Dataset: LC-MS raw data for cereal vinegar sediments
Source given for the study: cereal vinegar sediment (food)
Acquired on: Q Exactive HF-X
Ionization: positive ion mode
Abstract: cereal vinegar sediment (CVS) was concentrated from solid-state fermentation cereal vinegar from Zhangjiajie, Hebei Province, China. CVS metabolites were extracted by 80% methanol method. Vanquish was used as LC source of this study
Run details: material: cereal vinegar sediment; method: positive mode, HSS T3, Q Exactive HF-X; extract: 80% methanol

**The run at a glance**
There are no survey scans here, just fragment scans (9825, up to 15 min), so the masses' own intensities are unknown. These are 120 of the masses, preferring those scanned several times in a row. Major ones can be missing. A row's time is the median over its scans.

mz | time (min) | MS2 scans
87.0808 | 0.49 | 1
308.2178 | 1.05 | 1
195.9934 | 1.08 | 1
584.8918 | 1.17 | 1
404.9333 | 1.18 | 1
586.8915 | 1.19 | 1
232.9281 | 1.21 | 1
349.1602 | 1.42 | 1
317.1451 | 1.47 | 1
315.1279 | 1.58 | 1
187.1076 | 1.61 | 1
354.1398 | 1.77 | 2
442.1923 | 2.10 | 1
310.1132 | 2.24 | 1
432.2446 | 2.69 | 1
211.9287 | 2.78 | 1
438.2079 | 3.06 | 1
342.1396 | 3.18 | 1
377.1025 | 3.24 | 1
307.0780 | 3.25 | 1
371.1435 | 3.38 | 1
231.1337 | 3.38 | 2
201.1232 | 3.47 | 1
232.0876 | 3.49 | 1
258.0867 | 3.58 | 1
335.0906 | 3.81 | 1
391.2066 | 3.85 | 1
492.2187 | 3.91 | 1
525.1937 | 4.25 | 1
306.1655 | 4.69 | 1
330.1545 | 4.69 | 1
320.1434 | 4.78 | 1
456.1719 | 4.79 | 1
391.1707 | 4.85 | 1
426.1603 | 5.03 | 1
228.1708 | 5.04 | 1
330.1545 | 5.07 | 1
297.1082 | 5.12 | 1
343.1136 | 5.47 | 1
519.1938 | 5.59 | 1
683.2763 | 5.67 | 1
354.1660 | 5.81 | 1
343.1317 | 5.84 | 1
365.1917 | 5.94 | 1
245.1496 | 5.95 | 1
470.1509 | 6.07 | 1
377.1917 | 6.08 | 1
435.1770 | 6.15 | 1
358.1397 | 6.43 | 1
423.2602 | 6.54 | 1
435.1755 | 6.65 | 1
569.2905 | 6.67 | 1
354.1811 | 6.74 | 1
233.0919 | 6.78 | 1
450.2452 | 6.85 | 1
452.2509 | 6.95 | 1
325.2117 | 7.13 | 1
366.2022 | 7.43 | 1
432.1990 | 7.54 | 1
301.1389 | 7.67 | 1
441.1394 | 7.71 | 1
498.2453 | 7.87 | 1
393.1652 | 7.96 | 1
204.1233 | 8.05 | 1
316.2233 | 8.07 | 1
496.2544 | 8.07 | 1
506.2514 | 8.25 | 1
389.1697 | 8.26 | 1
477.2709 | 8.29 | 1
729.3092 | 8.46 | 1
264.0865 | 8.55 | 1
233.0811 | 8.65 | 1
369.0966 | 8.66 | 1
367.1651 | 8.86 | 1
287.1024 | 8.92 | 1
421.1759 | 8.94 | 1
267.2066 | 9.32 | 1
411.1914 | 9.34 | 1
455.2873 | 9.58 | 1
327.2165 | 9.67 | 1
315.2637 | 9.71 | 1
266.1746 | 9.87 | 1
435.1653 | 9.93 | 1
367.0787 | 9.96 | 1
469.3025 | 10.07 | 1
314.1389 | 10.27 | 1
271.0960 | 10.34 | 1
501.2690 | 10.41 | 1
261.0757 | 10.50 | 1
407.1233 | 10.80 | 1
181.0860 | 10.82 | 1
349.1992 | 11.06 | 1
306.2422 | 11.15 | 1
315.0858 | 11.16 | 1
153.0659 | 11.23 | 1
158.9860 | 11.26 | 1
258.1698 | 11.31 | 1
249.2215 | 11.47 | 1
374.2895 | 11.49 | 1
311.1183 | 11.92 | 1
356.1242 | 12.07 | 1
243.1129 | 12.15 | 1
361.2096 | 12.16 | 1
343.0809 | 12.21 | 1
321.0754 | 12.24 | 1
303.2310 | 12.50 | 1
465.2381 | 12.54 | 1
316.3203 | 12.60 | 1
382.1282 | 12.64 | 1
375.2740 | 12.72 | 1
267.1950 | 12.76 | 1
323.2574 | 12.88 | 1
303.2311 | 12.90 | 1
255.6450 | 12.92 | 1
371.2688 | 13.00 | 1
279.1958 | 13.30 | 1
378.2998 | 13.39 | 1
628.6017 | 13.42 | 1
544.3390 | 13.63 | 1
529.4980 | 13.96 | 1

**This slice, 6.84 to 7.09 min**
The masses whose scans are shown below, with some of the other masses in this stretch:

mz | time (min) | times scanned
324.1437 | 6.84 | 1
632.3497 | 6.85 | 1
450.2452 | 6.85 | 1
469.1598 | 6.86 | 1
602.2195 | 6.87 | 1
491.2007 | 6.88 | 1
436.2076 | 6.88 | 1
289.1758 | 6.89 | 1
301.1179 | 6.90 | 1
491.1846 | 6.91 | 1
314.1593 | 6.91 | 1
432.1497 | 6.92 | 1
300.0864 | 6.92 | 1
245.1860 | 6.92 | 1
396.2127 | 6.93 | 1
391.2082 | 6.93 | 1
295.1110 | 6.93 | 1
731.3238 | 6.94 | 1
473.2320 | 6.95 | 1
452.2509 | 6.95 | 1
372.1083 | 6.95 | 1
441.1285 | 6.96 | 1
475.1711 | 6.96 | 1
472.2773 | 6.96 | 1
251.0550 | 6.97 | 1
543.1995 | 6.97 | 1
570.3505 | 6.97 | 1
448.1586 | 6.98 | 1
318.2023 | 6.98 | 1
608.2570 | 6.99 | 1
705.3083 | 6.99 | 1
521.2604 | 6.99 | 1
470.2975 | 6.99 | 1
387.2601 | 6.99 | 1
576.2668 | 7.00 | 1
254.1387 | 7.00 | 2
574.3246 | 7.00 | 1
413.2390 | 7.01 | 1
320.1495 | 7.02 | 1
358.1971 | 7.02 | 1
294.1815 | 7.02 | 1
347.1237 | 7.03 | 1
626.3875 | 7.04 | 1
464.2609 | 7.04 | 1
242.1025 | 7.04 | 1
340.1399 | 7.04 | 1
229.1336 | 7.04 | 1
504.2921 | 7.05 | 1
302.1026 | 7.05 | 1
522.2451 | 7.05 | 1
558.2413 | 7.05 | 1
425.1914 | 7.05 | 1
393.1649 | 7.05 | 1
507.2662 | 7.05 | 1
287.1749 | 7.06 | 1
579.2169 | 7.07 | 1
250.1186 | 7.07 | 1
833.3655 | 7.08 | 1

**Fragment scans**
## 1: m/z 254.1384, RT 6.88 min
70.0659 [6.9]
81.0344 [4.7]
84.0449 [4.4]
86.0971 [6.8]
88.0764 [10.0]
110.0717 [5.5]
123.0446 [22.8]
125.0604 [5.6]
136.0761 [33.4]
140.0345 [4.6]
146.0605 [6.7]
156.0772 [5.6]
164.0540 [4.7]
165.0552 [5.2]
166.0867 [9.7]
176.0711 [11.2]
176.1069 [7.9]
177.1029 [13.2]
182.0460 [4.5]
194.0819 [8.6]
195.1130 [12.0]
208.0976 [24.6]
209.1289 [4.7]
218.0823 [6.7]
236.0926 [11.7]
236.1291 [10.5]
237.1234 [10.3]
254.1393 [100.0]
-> Likely formula C13H19NO4 ([M+H]+, ion C13H20NO4+). Estimated probability 0.87.
Assigned peaks:
254.1393 C13H20NO4+ precursor
236.1291 C13H18NO3+ (H2O lost)
208.0976 C11H14NO3+ (C2H6O lost)
194.0819 C10H12NO3+ (C3H8O lost)
182.0460 C8H8NO4+ (C5H12 lost)
176.1069 C11H14NO+ (C2H6O3 lost)
176.0711 C10H10NO2+
166.0867 C9H12NO2+ (C4H8O2 lost)
165.0552 C9H9O3+ (C4H11NO lost)
140.0345 C6H6NO3+
136.0761 C8H10NO+
125.0604 C7H9O2+
123.0446 C7H7O2+
88.0764 C4H10NO+
86.0971 C5H12N+
84.0449 C4H6NO+
81.0344 C5H5O+
70.0659 C4H8N+

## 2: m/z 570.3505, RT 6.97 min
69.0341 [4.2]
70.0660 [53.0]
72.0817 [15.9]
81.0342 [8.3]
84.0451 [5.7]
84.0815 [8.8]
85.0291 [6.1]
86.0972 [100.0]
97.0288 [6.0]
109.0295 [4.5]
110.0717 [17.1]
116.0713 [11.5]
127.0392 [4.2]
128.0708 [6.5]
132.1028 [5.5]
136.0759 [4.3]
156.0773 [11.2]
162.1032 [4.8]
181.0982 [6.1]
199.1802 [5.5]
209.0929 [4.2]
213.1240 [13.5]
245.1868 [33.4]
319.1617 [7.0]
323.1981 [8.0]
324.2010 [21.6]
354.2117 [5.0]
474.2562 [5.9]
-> Small ions: 156.0773 C6H10N3O2+, 132.1028 C6H14NO2+, 128.0708 C6H10NO2+, 116.0713 C5H10NO2+, 110.0717 C5H8N3+, 97.0288 C5H5O2+, 86.0972 C5H12N+, 85.0291 C4H5O2+, 84.0815 C5H10N+, 84.0451 C4H6NO+, 81.0342 C5H5O+, 72.0817 C4H10N+, 70.0660 C4H8N+.

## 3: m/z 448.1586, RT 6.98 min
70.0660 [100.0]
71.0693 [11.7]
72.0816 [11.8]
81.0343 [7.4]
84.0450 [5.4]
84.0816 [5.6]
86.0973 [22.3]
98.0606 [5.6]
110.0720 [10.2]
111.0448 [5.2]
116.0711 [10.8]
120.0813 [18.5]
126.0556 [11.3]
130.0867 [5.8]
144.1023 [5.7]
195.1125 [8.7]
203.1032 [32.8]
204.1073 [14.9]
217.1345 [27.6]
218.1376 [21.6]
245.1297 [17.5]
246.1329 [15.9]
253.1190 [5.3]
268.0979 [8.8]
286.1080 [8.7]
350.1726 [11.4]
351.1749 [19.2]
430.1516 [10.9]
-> Small ions: 144.1023 C7H14NO2+, 130.0867 C6H12NO2+, 126.0556 C6H8NO2+, 120.0813 C8H10N+, 116.0711 C5H10NO2+, 111.0448 C6H7O2+, 110.0720 C5H8N3+, 98.0606 C5H8NO+, 86.0973 C5H12N+, 84.0816 C5H10N+, 84.0450 C4H6NO+, 81.0343 C5H5O+, 72.0816 C4H10N+, 70.0660 C4H8N+. Ranked ion formulas (unconfirmed): C21H23N5NaO5+ 0.30.

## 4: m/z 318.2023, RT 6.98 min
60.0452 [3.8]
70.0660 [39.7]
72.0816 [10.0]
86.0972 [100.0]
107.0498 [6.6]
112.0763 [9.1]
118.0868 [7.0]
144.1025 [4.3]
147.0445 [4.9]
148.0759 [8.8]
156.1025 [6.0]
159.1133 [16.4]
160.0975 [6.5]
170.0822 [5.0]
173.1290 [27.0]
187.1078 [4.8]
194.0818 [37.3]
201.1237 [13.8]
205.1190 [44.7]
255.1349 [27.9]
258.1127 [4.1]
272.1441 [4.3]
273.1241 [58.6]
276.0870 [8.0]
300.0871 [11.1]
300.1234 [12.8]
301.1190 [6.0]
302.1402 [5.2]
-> Likely formula C14H27N3O5 ([M+H]+, ion C14H28N3O5+). Estimated probability 0.98.
Assigned peaks:
255.1349 C12H19N2O4+
205.1190 C8H17N2O4+
201.1237 C9H17N2O3+
187.1078 C8H15N2O3+
173.1290 C8H17N2O2+
170.0822 C8H12NO3+
160.0975 C7H14NO3+
159.1133 C7H15N2O2+
156.1025 C8H14NO2+
148.0759 C9H10NO+
147.0445 C9H7O2+
144.1025 C7H14NO2+
118.0868 C5H12NO2+
112.0763 C6H10NO+
107.0498 C7H7O+
86.0972 C5H12N+
72.0816 C4H10N+
70.0660 C4H8N+

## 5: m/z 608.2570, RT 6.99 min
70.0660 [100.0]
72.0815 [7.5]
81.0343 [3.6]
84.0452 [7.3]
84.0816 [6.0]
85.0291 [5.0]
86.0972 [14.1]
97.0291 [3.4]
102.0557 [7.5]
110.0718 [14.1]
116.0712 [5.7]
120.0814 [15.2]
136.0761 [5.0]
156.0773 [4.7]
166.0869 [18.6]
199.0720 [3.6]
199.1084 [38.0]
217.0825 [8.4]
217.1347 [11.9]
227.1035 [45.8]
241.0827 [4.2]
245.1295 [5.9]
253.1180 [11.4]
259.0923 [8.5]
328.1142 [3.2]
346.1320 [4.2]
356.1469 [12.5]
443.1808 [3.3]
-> Likely formula C27H37N5O11 ([M+H]+, ion C27H38N5O11+). Estimated probability 0.97.
Assigned peaks:
356.1469 C15H22N3O7+
253.1180 C10H15N5O3+•
245.1295 C14H17N2O2+
241.0827 C10H13N2O5+
227.1035 C10H15N2O4+
217.1347 C13H17N2O+
217.0825 C8H13N2O5+
199.1084 C9H15N2O3+
166.0869 C9H12NO2+
156.0773 C6H10N3O2+
136.0761 C8H10NO+
120.0814 C8H10N+
116.0712 C5H10NO2+
110.0718 C5H8N3+
102.0557 C4H8NO2+
86.0972 C5H12N+
85.0291 C4H5O2+
84.0816 C5H10N+
84.0452 C4H6NO+
72.0815 C4H10N+
70.0660 C4H8N+

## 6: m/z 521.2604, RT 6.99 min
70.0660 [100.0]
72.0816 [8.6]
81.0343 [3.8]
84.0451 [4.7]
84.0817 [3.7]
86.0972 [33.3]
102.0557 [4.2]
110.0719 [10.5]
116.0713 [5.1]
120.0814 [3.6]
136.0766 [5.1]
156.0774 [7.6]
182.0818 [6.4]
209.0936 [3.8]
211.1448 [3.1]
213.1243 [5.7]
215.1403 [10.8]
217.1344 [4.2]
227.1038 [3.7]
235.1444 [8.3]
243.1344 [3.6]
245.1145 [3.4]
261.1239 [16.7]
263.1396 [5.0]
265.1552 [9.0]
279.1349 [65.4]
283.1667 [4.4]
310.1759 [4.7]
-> Likely formula C25H36N4O8 ([M+H]+, ion C25H37N4O8+). Estimated probability 1.00.
Assigned peaks:
283.1667 C14H23N2O4+
279.1349 C14H19N2O4+
265.1552 C14H21N2O3+
263.1396 C14H19N2O3+
261.1239 C14H17N2O3+
235.1444 C13H19N2O2+
217.1344 C13H17N2O+
215.1403 C10H19N2O3+
213.1243 C10H17N2O3+
182.0818 C9H12NO3+
156.0774 C6H10N3O2+
136.0766 C8H10NO+
116.0713 C5H10NO2+
110.0719 C5H8N3+
102.0557 C4H8NO2+
86.0972 C5H12N+
84.0451 C4H6NO+
72.0816 C4H10N+
70.0660 C4H8N+

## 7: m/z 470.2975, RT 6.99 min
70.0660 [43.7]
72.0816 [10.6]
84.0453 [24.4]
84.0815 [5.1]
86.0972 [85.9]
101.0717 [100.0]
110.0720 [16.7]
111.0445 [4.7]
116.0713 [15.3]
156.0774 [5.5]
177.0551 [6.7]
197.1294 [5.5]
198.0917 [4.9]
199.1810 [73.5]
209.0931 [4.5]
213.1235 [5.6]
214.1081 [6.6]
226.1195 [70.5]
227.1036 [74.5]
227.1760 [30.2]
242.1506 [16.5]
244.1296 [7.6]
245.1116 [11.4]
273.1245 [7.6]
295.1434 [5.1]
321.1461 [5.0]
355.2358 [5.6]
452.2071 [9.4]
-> Likely formula C22H39N5O6 ([M+H]+, ion C22H40N5O6+). Estimated probability 0.99.
Assigned peaks:
355.2358 C17H31N4O4+
244.1296 C10H18N3O4+
242.1506 C11H20N3O3+
227.1760 C12H23N2O2+
227.1036 C10H15N2O4+
226.1195 C10H16N3O3+
214.1081 C10H16NO4+
213.1235 C10H17N2O3+
209.0931 C10H13N2O3+
199.1810 C11H23N2O+
198.0917 C13H12NO+
197.1294 C10H17N2O2+
177.0551 C10H9O3+
156.0774 C6H10N3O2+
116.0713 C5H10NO2+
111.0445 C6H7O2+
110.0720 C5H8N3+
101.0717 C4H9N2O+
86.0972 C5H12N+
84.0815 C5H10N+
84.0453 C4H6NO+
72.0816 C4H10N+
70.0660 C4H8N+

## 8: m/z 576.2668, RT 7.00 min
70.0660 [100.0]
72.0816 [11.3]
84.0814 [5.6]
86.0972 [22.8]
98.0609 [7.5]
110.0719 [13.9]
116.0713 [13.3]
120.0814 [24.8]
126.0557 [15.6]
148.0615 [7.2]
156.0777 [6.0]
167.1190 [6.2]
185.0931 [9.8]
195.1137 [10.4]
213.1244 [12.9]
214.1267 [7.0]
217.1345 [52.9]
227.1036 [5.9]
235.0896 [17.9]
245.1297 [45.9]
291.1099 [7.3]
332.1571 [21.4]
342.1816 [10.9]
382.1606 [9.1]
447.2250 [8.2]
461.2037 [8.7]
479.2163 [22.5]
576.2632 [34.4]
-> Likely formula C27H37N5O9 ([M+H]+, ion C27H38N5O9+). Estimated probability 1.00.
Assigned peaks:
576.2632 C27H38N5O9+ precursor
479.2163 C22H31N4O8+ (C5H7NO lost)
461.2037 C22H29N4O7+
447.2250 C22H31N4O6+
342.1816 C19H24N3O3+
332.1571 C12H22N5O6+
245.1297 C14H17N2O2+
227.1036 C10H15N2O4+
217.1345 C13H17N2O+
213.1244 C10H17N2O3+
195.1137 C10H15N2O2+
185.0931 C8H13N2O3+
167.1190 C9H15N2O+
156.0777 C6H10N3O2+
126.0557 C6H8NO2+
120.0814 C8H10N+
116.0713 C5H10NO2+
110.0719 C5H8N3+
98.0609 C5H8NO+
86.0972 C5H12N+
84.0814 C5H10N+
72.0816 C4H10N+
70.0660 C4H8N+

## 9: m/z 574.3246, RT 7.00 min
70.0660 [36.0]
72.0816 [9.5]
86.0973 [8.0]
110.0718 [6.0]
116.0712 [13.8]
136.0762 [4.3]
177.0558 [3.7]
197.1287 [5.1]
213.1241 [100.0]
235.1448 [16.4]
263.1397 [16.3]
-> Ion formula C29H44N5O7+; adduct and structure open. Estimated probability 0.99. Class: Polypeptides.
Assigned peaks:
263.1397 C14H19N2O3+
235.1448 C13H19N2O2+
213.1241 C10H17N2O3+
197.1287 C10H17N2O2+
136.0762 C8H10NO+
116.0712 C5H10NO2+
110.0718 C5H8N3+
86.0973 C5H12N+
72.0816 C4H10N+
70.0660 C4H8N+

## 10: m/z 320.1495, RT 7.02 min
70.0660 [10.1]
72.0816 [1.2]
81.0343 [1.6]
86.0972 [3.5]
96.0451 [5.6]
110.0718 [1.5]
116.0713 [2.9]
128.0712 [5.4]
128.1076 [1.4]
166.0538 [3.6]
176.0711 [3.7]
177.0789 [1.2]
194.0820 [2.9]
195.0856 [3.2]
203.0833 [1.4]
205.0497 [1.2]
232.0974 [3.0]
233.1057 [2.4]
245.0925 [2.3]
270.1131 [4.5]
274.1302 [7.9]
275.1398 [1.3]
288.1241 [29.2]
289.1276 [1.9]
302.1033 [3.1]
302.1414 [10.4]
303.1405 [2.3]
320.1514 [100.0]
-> Likely formula C17H21NO5 ([M+H]+, ion C17H22NO5+). Estimated probability 0.84.
Assigned peaks:
320.1514 C17H22NO5+ precursor
288.1241 C16H18NO4+ (CH4O lost)
270.1131 C16H16NO3+
232.0974 C13H14NO3+ (C4H8O2 lost)
205.0497 C11H9O4+
194.0820 C10H12NO3+
176.0711 C10H10NO2+
128.1076 C7H14NO+
128.0712 C6H10NO2+
116.0713 C5H10NO2+
96.0451 C5H6NO+
86.0972 C5H12N+
81.0343 C5H5O+
72.0816 C4H10N+
70.0660 C4H8N+

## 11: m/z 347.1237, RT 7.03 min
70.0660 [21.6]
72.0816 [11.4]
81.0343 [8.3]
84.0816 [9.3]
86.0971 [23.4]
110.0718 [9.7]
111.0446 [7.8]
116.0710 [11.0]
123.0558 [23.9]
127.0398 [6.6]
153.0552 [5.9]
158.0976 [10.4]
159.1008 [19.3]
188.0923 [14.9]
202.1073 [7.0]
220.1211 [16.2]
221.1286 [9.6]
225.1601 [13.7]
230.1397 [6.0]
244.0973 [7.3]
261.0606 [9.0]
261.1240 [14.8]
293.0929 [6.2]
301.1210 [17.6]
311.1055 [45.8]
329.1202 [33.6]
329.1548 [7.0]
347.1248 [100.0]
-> Ion formula probably C17H19N2O6+. This scan alone may not settle the call. Estimated probability 0.79.
Assigned peaks:
347.1248 C17H19N2O6+ precursor
293.0929 C17H13N2O3+ (3 H2O lost)
261.1240 C14H17N2O3+ (C3H2O3 lost)
244.0973 C14H14NO3+
220.1211 C12H16N2O2+•
188.0923 C8H14NO4+
158.0976 C11H12N+
153.0552 C8H9O3+
127.0398 C6H7O3+
123.0558 C6H7N2O+
116.0710 C5H10NO2+
111.0446 C6H7O2+
86.0971 C5H12N+
84.0816 C5H10N+
81.0343 C5H5O+
72.0816 C4H10N+
70.0660 C4H8N+

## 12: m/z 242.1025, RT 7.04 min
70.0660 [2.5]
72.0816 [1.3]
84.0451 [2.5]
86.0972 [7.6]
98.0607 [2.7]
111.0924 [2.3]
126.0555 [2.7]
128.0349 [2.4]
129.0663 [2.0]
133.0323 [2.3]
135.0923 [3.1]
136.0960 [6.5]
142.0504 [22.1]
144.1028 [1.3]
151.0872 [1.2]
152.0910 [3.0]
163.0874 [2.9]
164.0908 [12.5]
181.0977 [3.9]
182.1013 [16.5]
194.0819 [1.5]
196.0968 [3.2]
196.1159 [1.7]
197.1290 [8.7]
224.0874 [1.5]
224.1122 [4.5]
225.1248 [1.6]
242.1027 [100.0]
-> Small ions: 151.0872 C8H11N2O+, 144.1028 C7H14NO2+, 142.0504 C6H8NO3+, 135.0923 C8H11N2+, 128.0349 C5H6NO3+, 126.0555 C6H8NO2+, 111.0924 C6H11N2+, 98.0607 C5H8NO+, 86.0972 C5H12N+, 84.0451 C4H6NO+, 72.0816 C4H10N+, 70.0660 C4H8N+.

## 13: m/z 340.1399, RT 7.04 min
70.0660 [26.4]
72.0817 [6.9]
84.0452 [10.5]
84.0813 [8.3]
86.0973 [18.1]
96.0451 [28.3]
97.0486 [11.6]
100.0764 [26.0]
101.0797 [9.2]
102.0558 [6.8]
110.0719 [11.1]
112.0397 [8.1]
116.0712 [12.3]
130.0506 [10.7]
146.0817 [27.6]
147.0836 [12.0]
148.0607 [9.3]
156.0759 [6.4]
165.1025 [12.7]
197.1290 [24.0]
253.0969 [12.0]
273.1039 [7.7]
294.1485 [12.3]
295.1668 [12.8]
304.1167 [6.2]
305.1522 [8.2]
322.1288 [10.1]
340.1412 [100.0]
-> Ranked ion formulas (unconfirmed): C16H22NO7+ 0.71; C17H18N5O3+ 0.28. Top candidate: [M+H]+ of C16H21NO7. Assuming C16H22NO7+: assigned product ions: 322.1288 C16H20NO6+, 148.0607 C5H10NO4+, 146.0817 C6H12NO3+, 130.0506 C5H8NO3+, 116.0712 C5H10NO2+, 112.0397 C5H6NO2+, 102.0558 C4H8NO2+, 100.0764 C5H10NO+, 96.0451 C5H6NO+, 86.0973 C5H12N+, 84.0813 C5H10N+, 84.0452 C4H6NO+, 72.0817 C4H10N+, 70.0660 C4H8N+.

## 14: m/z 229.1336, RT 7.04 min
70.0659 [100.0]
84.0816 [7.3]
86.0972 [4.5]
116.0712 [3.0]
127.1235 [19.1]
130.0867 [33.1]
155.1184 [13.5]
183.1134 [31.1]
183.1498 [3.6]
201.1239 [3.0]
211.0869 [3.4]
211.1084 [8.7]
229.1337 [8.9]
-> Likely formula C14H16N2O ([M+H]+, ion C14H17N2O+). Estimated probability 0.83.
Structure candidates, most likely first:
0.06 Nefiracetam, Cc1cccc(C)c1NC(=O)CN1CCCC1=O as [M+H-H2O]+
0.05 (2-methyl-1H-indol-3-yl)-pyrrolidin-2-ylmethanone, Cc1[nH]c2ccccc2c1C(=O)C1CCCN1 as [M+H]+
0.89 none of these
Assigned peaks:
229.1337 C14H17N2O+ precursor
86.0972 C5H12N+
84.0816 C5H10N+
70.0659 C4H8N+

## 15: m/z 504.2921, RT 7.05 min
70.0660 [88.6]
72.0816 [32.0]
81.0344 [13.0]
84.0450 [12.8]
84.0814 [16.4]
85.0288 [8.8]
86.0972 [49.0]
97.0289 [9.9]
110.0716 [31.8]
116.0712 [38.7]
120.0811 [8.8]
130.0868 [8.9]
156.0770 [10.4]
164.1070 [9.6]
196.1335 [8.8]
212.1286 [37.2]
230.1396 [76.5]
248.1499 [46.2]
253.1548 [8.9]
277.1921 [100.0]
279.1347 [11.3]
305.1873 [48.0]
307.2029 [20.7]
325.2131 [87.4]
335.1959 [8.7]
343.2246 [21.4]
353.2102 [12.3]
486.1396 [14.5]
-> Likely formula C23H41N3O9 ([M+H]+, ion C23H42N3O9+). Estimated probability 0.72.
Assigned peaks:
353.2102 C21H27N3O2+•
343.2246 C17H31N2O5+
325.2131 C17H29N2O4+
307.2029 C17H27N2O3+
277.1921 C16H25N2O2+
248.1499 C11H22NO5+
230.1396 C11H20NO4+
212.1286 C11H18NO3+
196.1335 C11H18NO2+
164.1070 C10H14NO+
156.0770 C6H10N3O2+
130.0868 C6H12NO2+
120.0811 C8H10N+
116.0712 C5H10NO2+
110.0716 C5H8N3+
97.0289 C5H5O2+
86.0972 C5H12N+
85.0288 C4H5O2+
84.0814 C5H10N+
84.0450 C4H6NO+
81.0344 C5H5O+
72.0816 C4H10N+
70.0660 C4H8N+

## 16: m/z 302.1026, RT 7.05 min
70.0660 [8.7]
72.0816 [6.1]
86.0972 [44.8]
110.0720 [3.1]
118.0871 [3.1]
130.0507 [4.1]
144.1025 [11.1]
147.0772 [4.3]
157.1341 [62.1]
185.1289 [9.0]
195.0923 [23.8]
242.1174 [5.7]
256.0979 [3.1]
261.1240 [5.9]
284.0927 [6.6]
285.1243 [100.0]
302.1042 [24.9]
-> Ion formula probably C16H16NO5+. This ion alone may not settle the call. Some main peaks are unassigned, so the spectrum may be mixed.

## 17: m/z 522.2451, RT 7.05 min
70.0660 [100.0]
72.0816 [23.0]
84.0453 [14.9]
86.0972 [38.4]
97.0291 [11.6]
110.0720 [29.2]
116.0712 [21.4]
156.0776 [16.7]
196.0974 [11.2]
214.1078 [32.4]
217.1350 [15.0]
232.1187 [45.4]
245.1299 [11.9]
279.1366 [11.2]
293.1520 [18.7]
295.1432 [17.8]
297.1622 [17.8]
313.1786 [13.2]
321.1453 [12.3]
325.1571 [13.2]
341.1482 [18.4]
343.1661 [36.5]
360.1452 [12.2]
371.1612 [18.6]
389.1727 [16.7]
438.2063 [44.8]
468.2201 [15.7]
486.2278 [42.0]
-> Neutral losses: 2 H2O to 486.2278. Small ions: 156.0776 C6H10N3O2+, 116.0712 C5H10NO2+, 110.0720 C5H8N3+, 97.0291 C5H5O2+, 86.0972 C5H12N+, 84.0453 C4H6NO+, 72.0816 C4H10N+, 70.0660 C4H8N+.

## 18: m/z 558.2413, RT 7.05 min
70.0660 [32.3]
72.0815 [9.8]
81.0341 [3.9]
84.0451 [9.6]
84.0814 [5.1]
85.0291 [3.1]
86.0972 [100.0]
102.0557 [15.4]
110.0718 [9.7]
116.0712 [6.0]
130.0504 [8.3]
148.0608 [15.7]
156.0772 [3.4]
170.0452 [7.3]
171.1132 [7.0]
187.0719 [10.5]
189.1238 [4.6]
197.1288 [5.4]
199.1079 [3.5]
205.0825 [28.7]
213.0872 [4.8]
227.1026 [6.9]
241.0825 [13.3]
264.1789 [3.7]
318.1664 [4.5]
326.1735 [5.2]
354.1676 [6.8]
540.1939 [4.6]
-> Small ions: 130.0504 C5H8NO3+, 116.0712 C5H10NO2+, 110.0718 C5H8N3+, 102.0557 C4H8NO2+, 86.0972 C5H12N+, 84.0814 C5H10N+, 84.0451 C4H6NO+, 72.0815 C4H10N+, 70.0660 C4H8N+.

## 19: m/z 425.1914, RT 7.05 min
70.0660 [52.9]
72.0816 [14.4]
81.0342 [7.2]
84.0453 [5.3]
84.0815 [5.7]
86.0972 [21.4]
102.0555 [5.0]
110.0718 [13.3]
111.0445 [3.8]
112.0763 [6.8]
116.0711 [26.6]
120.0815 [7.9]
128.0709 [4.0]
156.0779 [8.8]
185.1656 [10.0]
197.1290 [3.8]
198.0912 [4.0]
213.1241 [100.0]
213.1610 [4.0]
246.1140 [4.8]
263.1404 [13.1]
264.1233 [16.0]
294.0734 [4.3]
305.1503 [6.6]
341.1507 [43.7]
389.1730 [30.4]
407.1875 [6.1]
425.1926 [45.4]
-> Neutral losses: 2 H2O to 389.1730, C6H10O5 to 263.1404. Small ions: 120.0815 C8H10N+, 116.0711 C5H10NO2+, 112.0763 C6H10NO+, 110.0718 C5H8N3+, 102.0555 C4H8NO2+, 86.0972 C5H12N+, 84.0815 C5H10N+, 84.0453 C4H6NO+, 81.0342 C5H5O+, 72.0816 C4H10N+, 70.0660 C4H8N+. Ranked ion formulas (unconfirmed): C20H29N2O8+ 0.39.

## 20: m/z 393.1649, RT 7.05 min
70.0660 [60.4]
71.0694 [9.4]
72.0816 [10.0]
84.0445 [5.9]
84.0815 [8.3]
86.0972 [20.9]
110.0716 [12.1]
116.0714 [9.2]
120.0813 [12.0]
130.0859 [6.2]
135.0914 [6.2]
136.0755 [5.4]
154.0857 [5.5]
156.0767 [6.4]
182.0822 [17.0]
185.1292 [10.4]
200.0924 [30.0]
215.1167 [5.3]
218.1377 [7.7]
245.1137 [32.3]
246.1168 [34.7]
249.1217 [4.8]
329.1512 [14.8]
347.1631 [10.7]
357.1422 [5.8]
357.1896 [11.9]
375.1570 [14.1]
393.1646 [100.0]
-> Neutral losses: H2O to 375.1570, CH2O2 + H2O to 329.1512. Ranked ion formulas (unconfirmed): C19H25N2O7+ 0.84. Top candidate: [M+H]+ of C19H24N2O7. Assuming C19H25N2O7+: fragment formulas: 375.1570 C19H23N2O6+, 347.1631 C18H23N2O5+, 329.1512 C18H21N2O4+, 245.1137 C10H17N2O5+, 200.0924 C9H14NO4+, 185.1292 C9H17N2O2+, 182.0822 C9H12NO3+, 136.0755 C8H10NO+, 135.0914 C8H11N2+, 130.0859 C6H12NO2+, 120.0813 C8H10N+, 116.0714 C5H10NO2+, 86.0972 C5H12N+, 84.0815 C5H10N+, 84.0445 C4H6NO+, 72.0816 C4H10N+, 70.0660 C4H8N+.

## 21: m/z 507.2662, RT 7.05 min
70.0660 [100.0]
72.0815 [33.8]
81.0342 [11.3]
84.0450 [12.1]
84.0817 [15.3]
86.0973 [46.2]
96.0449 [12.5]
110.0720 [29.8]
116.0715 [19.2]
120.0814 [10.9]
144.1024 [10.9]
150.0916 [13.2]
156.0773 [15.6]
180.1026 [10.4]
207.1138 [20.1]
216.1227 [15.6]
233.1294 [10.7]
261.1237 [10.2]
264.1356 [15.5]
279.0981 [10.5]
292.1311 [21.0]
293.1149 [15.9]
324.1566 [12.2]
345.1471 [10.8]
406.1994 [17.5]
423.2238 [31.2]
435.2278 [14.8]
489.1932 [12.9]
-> Small ions: 156.0773 C6H10N3O2+, 144.1024 C7H14NO2+, 120.0814 C8H10N+, 116.0715 C5H10NO2+, 110.0720 C5H8N3+, 96.0449 C5H6NO+, 86.0973 C5H12N+, 84.0817 C5H10N+, 84.0450 C4H6NO+, 81.0342 C5H5O+, 72.0815 C4H10N+, 70.0660 C4H8N+.

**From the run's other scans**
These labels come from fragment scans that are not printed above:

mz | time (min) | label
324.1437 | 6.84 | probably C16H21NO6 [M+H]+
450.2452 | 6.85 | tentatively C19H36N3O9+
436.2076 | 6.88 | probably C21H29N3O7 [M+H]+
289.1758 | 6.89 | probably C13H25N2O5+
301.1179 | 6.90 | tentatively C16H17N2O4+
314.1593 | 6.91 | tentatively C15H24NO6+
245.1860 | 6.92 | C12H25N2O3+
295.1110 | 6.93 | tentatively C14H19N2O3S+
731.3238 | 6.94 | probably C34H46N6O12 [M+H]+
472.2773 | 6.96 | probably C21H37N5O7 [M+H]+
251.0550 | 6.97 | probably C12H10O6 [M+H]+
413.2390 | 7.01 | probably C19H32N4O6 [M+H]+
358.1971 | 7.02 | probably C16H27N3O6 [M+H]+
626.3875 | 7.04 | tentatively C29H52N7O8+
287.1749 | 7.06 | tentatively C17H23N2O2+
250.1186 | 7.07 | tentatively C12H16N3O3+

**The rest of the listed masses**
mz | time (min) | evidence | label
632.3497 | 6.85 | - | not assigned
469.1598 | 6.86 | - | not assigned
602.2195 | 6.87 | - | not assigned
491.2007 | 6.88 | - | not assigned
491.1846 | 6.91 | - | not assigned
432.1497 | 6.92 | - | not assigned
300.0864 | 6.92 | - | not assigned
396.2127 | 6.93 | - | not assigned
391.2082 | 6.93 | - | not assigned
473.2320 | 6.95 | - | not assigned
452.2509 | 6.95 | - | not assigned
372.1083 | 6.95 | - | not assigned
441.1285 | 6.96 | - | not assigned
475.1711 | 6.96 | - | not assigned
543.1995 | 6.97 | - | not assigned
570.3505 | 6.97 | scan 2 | not assigned
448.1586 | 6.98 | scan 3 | not assigned
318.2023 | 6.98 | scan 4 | probably C14H27N3O5 [M+H]+
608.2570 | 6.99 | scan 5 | probably C27H37N5O11 [M+H]+
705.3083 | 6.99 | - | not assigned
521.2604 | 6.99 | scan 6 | probably C25H36N4O8 [M+H]+
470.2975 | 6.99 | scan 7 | probably C22H39N5O6 [M+H]+
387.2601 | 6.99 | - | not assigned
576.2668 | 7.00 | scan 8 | probably C27H37N5O9 [M+H]+
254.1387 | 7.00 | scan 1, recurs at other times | probably C13H19NO4 [M+H]+ (perhaps background, or a peak's tail)
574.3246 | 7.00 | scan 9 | C29H44N5O7+
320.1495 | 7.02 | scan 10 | probably C17H21NO5 [M+H]+
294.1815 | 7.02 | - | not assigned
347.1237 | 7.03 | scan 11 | tentatively C17H19N2O6+
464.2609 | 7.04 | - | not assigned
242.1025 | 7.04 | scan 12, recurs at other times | not assigned (perhaps background, or a peak's tail)
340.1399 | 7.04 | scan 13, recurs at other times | not assigned (perhaps background, or a peak's tail)
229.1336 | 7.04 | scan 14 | probably C14H16N2O [M+H]+
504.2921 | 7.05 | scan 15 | probably C23H41N3O9 [M+H]+
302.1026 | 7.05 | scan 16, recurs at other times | tentatively C16H16NO5+ (the spectrum may be mixed) (perhaps background, or a peak's tail)
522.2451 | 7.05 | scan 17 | not assigned
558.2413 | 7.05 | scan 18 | not assigned
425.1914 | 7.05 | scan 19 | not assigned
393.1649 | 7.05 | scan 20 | not assigned
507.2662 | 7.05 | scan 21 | not assigned
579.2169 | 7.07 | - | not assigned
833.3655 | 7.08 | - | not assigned